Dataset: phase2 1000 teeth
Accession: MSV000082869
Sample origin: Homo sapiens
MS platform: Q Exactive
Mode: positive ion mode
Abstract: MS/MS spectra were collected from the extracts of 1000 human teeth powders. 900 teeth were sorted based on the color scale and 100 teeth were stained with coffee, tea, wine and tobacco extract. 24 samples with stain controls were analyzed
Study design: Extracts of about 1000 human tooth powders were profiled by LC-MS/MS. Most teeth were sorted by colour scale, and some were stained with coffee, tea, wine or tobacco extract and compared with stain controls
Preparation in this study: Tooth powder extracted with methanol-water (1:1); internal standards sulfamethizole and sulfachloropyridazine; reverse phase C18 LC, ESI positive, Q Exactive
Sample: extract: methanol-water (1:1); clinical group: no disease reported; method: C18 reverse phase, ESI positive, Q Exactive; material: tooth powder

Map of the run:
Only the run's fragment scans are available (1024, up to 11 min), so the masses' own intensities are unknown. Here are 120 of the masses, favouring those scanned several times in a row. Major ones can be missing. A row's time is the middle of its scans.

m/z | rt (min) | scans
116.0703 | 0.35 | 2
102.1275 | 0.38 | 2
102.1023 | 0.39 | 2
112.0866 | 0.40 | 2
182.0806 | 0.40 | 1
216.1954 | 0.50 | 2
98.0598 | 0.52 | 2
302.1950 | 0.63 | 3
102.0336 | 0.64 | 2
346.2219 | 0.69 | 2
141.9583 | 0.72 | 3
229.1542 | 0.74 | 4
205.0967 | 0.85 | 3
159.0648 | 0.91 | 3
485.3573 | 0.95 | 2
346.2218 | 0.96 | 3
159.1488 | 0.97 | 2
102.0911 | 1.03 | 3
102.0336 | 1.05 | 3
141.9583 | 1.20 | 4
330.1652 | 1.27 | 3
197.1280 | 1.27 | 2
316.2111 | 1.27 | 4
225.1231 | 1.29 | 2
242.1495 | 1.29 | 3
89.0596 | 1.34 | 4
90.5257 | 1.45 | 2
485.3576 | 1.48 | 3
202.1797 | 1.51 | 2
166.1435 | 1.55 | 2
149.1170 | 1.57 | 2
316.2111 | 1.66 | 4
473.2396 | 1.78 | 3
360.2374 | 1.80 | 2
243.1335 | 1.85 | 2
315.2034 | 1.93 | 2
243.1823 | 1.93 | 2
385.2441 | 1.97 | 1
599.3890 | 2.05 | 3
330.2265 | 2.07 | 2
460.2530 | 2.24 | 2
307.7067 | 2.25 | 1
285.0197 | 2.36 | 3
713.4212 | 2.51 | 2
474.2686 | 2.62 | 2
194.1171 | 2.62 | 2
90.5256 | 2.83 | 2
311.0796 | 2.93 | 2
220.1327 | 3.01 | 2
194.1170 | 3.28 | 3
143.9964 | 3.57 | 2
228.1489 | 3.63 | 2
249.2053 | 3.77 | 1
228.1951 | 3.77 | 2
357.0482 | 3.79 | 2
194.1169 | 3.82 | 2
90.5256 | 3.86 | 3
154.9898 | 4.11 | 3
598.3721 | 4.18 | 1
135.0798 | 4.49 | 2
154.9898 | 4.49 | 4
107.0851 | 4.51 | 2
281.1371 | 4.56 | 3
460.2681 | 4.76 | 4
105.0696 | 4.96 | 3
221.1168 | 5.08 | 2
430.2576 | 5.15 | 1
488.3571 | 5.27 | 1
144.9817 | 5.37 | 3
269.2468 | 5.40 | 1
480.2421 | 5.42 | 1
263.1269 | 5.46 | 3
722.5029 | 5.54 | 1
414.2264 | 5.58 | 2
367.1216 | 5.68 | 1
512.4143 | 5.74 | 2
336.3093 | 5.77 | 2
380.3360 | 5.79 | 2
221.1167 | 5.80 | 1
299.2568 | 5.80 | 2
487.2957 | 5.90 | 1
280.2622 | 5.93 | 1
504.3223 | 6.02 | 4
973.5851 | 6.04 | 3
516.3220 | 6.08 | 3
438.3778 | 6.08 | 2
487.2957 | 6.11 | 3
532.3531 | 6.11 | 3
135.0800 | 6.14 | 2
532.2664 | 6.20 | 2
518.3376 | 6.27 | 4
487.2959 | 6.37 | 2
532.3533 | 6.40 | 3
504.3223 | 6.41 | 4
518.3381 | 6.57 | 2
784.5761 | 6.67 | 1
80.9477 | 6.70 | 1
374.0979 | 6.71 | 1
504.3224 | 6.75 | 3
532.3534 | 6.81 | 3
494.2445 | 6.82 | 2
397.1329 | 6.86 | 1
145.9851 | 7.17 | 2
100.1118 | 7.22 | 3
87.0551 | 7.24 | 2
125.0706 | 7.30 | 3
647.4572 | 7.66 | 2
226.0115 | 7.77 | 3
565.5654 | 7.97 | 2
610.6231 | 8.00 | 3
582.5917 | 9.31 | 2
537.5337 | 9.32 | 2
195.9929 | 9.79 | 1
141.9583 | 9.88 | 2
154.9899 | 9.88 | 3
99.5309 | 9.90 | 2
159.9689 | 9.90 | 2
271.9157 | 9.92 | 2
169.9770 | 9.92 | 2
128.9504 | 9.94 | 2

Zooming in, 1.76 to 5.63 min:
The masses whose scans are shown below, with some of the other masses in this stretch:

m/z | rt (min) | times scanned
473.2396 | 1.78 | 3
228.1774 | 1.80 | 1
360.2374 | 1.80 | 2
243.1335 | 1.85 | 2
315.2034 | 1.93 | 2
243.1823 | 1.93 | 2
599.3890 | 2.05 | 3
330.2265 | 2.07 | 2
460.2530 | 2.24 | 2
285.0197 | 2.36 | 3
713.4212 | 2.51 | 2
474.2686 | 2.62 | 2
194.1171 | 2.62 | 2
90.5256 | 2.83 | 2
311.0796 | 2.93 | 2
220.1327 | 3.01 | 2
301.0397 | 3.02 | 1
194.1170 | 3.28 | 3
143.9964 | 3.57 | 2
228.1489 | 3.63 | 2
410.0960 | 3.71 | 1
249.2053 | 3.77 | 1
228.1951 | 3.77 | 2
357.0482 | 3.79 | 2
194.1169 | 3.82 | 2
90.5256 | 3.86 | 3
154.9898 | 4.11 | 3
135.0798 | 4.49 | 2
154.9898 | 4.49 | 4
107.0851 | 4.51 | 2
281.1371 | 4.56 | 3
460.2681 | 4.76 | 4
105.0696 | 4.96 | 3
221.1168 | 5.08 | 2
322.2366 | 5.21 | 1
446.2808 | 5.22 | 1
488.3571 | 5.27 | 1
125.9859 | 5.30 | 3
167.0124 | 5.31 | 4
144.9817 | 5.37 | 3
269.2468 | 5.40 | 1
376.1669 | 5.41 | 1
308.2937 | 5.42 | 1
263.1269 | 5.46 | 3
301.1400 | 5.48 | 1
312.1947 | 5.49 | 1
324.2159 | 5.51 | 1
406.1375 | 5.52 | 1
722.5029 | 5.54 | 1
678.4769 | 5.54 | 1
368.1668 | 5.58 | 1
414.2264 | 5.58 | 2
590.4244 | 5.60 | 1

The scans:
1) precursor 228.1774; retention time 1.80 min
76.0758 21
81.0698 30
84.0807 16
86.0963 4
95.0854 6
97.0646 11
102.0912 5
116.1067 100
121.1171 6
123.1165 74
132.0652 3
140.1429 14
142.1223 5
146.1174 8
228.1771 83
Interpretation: By mass alone: 140.1429 C9H18N+, 123.1165 C9H15+, 95.0854 C7H11+, 84.0807 C5H10N+, 81.0698 C6H9+. Commonly read as 84.0807 (lysine or pipecolate immonium), though other structures fit. No confident formula. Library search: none.

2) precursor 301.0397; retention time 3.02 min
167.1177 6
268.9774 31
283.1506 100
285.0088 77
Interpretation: Likely siloxane background ion.

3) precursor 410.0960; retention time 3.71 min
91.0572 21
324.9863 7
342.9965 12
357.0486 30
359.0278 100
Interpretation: Likely siloxane background ion.

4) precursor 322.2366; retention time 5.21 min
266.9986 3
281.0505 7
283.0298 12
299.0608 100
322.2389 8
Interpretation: Likely siloxane background ion.

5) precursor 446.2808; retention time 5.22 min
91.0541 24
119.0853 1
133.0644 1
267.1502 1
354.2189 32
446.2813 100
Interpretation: [M]+ of C27H41ClNO2; best candidate, uncertain: Strepthonium A, CC(C)(C)CC(C)(C)c1ccc(OCCOCC[N+](C)(C)Cc2ccccc2)c(Cl)c1.
Fragment ions: 91.0541 C7H7+; 119.0853 C9H11+; 133.0644 C9H9O+; 267.1502 C16H24ClO+; 354.2189 C20H33ClNO2+; 446.2813 C27H41ClNO2+ precursor
Structure candidates for C27H41ClNO2 [M]+, most likely first: Strepthonium A, CC(C)(C)CC(C)(C)c1ccc(OCCOCC[N+](C)(C)Cc2ccccc2)c(Cl)c1 (0.65); not listed (0.35)

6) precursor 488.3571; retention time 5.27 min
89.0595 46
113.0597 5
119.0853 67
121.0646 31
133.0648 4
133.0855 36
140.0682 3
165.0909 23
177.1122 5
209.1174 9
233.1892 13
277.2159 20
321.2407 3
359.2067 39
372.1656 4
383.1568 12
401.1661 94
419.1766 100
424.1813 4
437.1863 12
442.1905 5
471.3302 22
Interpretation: Ion formula C26H50NO7+; adduct and structure open.
Fragment ions: 113.0597 C6H9O2+; 119.0853 C9H11+; 121.0646 C8H9O+; 165.0909 C10H13O2+; 209.1174 C12H17O3+; 233.1892 C16H25O+; 359.2067 C18H31O7+; 471.3302 C26H47O7+

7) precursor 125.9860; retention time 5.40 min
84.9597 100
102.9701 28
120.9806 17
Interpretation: Reads as calcium adduct ion (CaC3H4NO2+).

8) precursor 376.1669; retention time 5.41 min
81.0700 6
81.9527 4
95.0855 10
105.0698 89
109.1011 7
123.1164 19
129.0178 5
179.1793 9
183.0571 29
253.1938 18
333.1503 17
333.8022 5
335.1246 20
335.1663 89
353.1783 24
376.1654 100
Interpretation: Best ion formula, uncertain: C21H27ClNO3+. A better scan would help confirm this.
Fragment ions: 81.0700 C6H9+; 95.0855 C7H11+; 105.0698 C8H9+; 109.1011 C8H13+; 123.1164 C9H15+; 179.1793 C13H23+; 183.0571 C10H12ClO+; 253.1938 C19H25+; 376.1654 C21H27ClNO3+ precursor

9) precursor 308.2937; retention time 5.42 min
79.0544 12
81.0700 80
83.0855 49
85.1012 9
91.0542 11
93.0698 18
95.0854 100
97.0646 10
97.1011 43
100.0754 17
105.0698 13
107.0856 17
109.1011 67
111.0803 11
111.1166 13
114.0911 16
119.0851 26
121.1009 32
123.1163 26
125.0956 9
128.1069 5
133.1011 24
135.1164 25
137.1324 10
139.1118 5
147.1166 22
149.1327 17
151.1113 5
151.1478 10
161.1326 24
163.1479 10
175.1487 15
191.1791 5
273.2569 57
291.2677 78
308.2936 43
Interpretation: A weak lead: FA 20:2 amide, C20H37NO, [M+H]+.
Fragment ions: 79.0544 C6H7+; 81.0700 C6H9+; 83.0855 C6H11+; 85.1012 C6H13+; 91.0542 C7H7+; 93.0698 C7H9+; 95.0854 C7H11+; 97.0646 C6H9O+; 97.1011 C7H13+; 100.0754 C5H10NO+; 105.0698 C8H9+; 107.0856 C8H11+; 109.1011 C8H13+; 111.0803 C7H11O+; 111.1166 C8H15+; 114.0911 C6H12NO+; 119.0851 C9H11+; 121.1009 C9H13+; 123.1163 C9H15+; 125.0956 C8H13O+; 128.1069 C7H14NO+; 133.1011 C10H13+; 135.1164 C10H15+; 137.1324 C10H17+; 139.1118 C9H15O+; 147.1166 C11H15+; 149.1327 C11H17+; 151.1113 C10H15O+; 151.1478 C11H19+; 161.1326 C12H17+; 163.1479 C12H19+; 191.1791 C14H23+; 273.2569 C20H33+; 291.2677 C20H35O+; 308.2936 C20H38NO+ precursor

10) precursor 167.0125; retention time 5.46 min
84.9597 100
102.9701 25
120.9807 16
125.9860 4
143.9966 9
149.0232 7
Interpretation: Likely inorganic or metal-containing ion.

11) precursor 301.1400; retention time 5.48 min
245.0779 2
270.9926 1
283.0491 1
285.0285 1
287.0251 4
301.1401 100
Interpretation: Best ion formula, uncertain: C16H22NaO4+. A better scan would help confirm this.

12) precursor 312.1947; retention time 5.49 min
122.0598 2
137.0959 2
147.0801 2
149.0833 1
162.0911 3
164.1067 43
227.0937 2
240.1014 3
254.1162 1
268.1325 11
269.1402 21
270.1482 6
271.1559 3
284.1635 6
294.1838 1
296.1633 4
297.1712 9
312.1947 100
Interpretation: [M+H]+ of C20H25NO2; a weak lead is CC1=CC(=O)C(C(C)C)=CC1=Nc1cc(C(C)C)c(O)cc1C or something close to it.
Fragment ions: 137.0959 C9H13O+; 162.0911 C10H12NO+; 164.1067 C10H14NO+; 240.1014 C15H14NO2+; 268.1325 C17H18NO2+; 269.1402 C17H19NO2+•; 270.1482 C17H20NO2+; 284.1635 C18H22NO2+; 296.1633 C19H22NO2+; 297.1712 C19H23NO2+•; 312.1947 C20H26NO2+ precursor
Structure candidates for C20H25NO2 [M+H]+, most likely first: CC1=CC(=O)C(C(C)C)=CC1=Nc1cc(C(C)C)c(O)cc1C (0.41); not listed (0.59)

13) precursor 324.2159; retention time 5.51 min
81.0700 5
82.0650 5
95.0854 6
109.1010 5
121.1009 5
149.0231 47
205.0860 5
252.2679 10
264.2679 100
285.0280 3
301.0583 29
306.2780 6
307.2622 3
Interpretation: Best ion formula, uncertain: C18H30NO4+. Some main peaks are unassigned, so the spectrum may be mixed.

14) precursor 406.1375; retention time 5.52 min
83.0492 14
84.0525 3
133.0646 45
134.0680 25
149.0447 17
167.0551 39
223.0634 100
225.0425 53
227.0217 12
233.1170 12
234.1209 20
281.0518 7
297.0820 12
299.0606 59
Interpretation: Likely siloxane background ion.

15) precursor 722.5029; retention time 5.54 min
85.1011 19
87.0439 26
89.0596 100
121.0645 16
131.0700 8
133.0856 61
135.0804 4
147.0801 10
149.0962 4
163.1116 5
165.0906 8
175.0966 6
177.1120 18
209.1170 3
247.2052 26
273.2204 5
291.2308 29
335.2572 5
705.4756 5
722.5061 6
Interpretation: [M+NH4]+ of C37H68O12; a weak lead is CCCCCCCCCc1ccc(OCCOCCOCCOCCOCCOCCOCCOCCOCCOCCOCCO)cc1 or something close to it.
Fragment ions: 85.1011 C6H13+; 87.0439 C4H7O2+; 89.0596 C4H9O2+; 121.0645 C8H9O+; 131.0700 C6H11O3+; 133.0856 C6H13O3+; 135.0804 C9H11O+; 147.0801 C10H11O+; 163.1116 C11H15O+; 165.0906 C10H13O2+; 175.0966 C8H15O4+; 177.1120 C8H17O4+; 247.2052 C17H27O+; 273.2204 C19H29O+; 291.2308 C19H31O2+; 335.2572 C21H35O3+; 705.4756 C37H69O12+; 722.5061 C37H72NO12+ precursor
Structure candidates for C37H68O12 [M+NH4]+, most likely first: CCCCCCCCCc1ccc(OCCOCCOCCOCCOCCOCCOCCOCCOCCOCCOCCO)cc1 (0.37); CCCCCCC(C)(C)c1ccc(OCCOCCOCCOCCOCCOCCOCCOCCOCCOCCOCCO)cc1 (0.11); CCC(C)CCC(CC)c1ccc(OCCOCCOCCOCCOCCOCCOCCOCCOCCOCCOCCO)cc1 (0.06); not listed (0.46)

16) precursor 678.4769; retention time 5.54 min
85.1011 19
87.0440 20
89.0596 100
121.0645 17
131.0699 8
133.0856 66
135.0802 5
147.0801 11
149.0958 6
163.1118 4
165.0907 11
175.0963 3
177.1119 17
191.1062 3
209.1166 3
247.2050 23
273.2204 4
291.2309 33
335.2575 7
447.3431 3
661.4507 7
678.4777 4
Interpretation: [M+NH4]+ of C35H64O11; a weak lead is CCCCCCCCCc1ccc(OCCOCCOCCOCCOCCOCCOCCOCCOCCOCCO)cc1 or something close to it.
Fragment ions: 85.1011 C6H13+; 87.0440 C4H7O2+; 89.0596 C4H9O2+; 121.0645 C8H9O+; 131.0699 C6H11O3+; 133.0856 C6H13O3+; 135.0802 C9H11O+; 147.0801 C10H11O+; 149.0958 C10H13O+; 165.0907 C10H13O2+; 177.1119 C8H17O4+; 247.2050 C17H27O+; 273.2204 C19H29O+; 291.2309 C19H31O2+; 335.2575 C21H35O3+; 661.4507 C35H65O11+; 678.4777 C35H68NO11+ precursor
Structure candidates for C35H64O11 [M+NH4]+, most likely first: CCCCCCCCCc1ccc(OCCOCCOCCOCCOCCOCCOCCOCCOCCOCCO)cc1 (0.18); CCCCCCC(C)(C)c1ccc(OCCOCCOCCOCCOCCOCCOCCOCCOCCOCCO)cc1 (0.14); CC(C)CC(C)CC(C)c1ccc(OCCOCCOCCOCCOCCOCCOCCOCCOCCOCCO)cc1 (0.06); not listed (0.62)

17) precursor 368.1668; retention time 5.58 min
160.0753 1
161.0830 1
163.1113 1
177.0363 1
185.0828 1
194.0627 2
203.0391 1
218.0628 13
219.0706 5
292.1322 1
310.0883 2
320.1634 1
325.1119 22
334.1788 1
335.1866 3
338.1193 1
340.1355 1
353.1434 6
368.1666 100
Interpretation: Likely formula C22H25NO2S ([M+H]+, ion C22H26NO2S+).
Fragment ions: 160.0753 C10H10NO+; 194.0627 C10H12NOS+; 218.0628 C12H12NOS+; 219.0706 C12H13NOS+•; 292.1322 C19H18NO2+; 310.0883 C18H16NO2S+; 320.1634 C21H22NO2+; 325.1119 C19H19NO2S+•; 335.1866 C22H25NO2+•; 338.1193 C20H20NO2S+; 353.1434 C21H23NO2S+•; 368.1666 C22H26NO2S+ precursor

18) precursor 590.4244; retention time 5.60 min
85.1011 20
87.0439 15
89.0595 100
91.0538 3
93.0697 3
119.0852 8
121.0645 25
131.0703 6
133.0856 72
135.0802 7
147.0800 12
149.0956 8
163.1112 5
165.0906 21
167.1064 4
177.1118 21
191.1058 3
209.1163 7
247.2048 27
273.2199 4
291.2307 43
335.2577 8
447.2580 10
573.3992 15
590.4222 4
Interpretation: [M+NH4]+ of C31H56O9; a weak lead is CCCCCCCCCc1ccc(OCCOCCOCCOCCOCCOCCOCCOCCO)cc1 or something close to it.
Fragment ions: 85.1011 C6H13+; 87.0439 C4H7O2+; 119.0852 C9H11+; 121.0645 C8H9O+; 131.0703 C6H11O3+; 135.0802 C9H11O+; 147.0800 C10H11O+; 149.0956 C10H13O+; 163.1112 C11H15O+; 165.0906 C10H13O2+; 209.1163 C12H17O3+; 247.2048 C17H27O+; 273.2199 C19H29O+; 291.2307 C19H31O2+; 447.2580 C22H39O9+; 573.3992 C31H57O9+; 590.4222 C31H60NO9+ precursor
Structure candidates for C31H56O9 [M+NH4]+, most likely first: CCCCCCCCCc1ccc(OCCOCCOCCOCCOCCOCCOCCOCCO)cc1 (0.30); CCCCCCC(C)(C)c1ccc(OCCOCCOCCOCCOCCOCCOCCOCCO)cc1 (0.20); not listed (0.50)

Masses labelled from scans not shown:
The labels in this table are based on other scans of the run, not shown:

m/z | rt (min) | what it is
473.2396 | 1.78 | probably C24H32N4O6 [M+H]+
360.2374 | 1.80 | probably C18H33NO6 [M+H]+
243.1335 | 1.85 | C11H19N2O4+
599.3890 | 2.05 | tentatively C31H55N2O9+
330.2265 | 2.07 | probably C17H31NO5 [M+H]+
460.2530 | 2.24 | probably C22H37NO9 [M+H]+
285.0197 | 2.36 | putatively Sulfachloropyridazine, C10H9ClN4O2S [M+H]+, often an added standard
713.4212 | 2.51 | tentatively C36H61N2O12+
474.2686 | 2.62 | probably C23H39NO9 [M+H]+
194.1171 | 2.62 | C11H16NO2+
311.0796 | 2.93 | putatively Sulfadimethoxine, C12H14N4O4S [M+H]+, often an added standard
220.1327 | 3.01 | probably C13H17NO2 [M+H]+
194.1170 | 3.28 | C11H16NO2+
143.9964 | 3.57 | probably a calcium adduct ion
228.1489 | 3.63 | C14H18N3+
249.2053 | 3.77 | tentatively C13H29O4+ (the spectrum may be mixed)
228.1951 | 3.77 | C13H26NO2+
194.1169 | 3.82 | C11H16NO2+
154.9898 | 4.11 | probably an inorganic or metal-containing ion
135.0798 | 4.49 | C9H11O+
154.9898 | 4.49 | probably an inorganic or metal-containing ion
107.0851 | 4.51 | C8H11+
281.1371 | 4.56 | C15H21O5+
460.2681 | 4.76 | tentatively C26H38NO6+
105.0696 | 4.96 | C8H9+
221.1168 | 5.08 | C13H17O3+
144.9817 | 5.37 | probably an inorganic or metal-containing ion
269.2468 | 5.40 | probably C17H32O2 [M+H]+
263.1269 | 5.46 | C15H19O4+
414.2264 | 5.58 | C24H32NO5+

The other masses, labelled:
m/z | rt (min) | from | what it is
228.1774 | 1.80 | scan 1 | unknown
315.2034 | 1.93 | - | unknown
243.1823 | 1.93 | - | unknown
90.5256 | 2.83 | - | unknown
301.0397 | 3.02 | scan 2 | probably a siloxane background ion
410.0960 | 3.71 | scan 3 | probably a siloxane background ion
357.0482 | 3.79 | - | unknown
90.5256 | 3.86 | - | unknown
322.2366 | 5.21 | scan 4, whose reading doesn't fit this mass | unknown
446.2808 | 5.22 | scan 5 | tentatively Strepthonium A, C27H41ClNO2 [M]+
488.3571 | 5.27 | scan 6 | C26H50NO7+
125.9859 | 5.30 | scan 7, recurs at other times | probably a calcium adduct ion (perhaps background, or a peak's tail)
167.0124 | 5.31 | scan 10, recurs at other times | probably an inorganic or metal-containing ion (perhaps background, or a peak's tail)
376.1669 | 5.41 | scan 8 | tentatively C21H27ClNO3+
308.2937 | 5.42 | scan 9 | tentatively FA 20:2 amide, C20H37NO [M+H]+
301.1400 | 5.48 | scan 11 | tentatively C16H22NaO4+
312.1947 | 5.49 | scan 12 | tentatively CC1=CC(=O)C(C(C)C)=CC1=Nc1cc(C(C)C)c(O)cc1C or an isomer, C20H25NO2 [M+H]+
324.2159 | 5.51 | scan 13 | tentatively C18H30NO4+ (the spectrum may be mixed)
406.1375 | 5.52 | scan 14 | probably a siloxane background ion
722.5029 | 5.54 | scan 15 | tentatively CCCCCCCCCc1ccc(OCCOCCOCCOCCOCCOCCOCCOCCOCCOCCOCCO)cc1 or an isomer, C37H68O12 [M+NH4]+, usually a lab contaminant
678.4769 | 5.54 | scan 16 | tentatively CCCCCCCCCc1ccc(OCCOCCOCCOCCOCCOCCOCCOCCOCCOCCO)cc1 or an isomer, C35H64O11 [M+NH4]+, usually a lab contaminant
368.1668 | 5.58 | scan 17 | probably C22H25NO2S [M+H]+
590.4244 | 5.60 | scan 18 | tentatively CCCCCCCCCc1ccc(OCCOCCOCCOCCOCCOCCOCCOCCO)cc1 or an isomer, C31H56O9 [M+NH4]+, usually a lab contaminant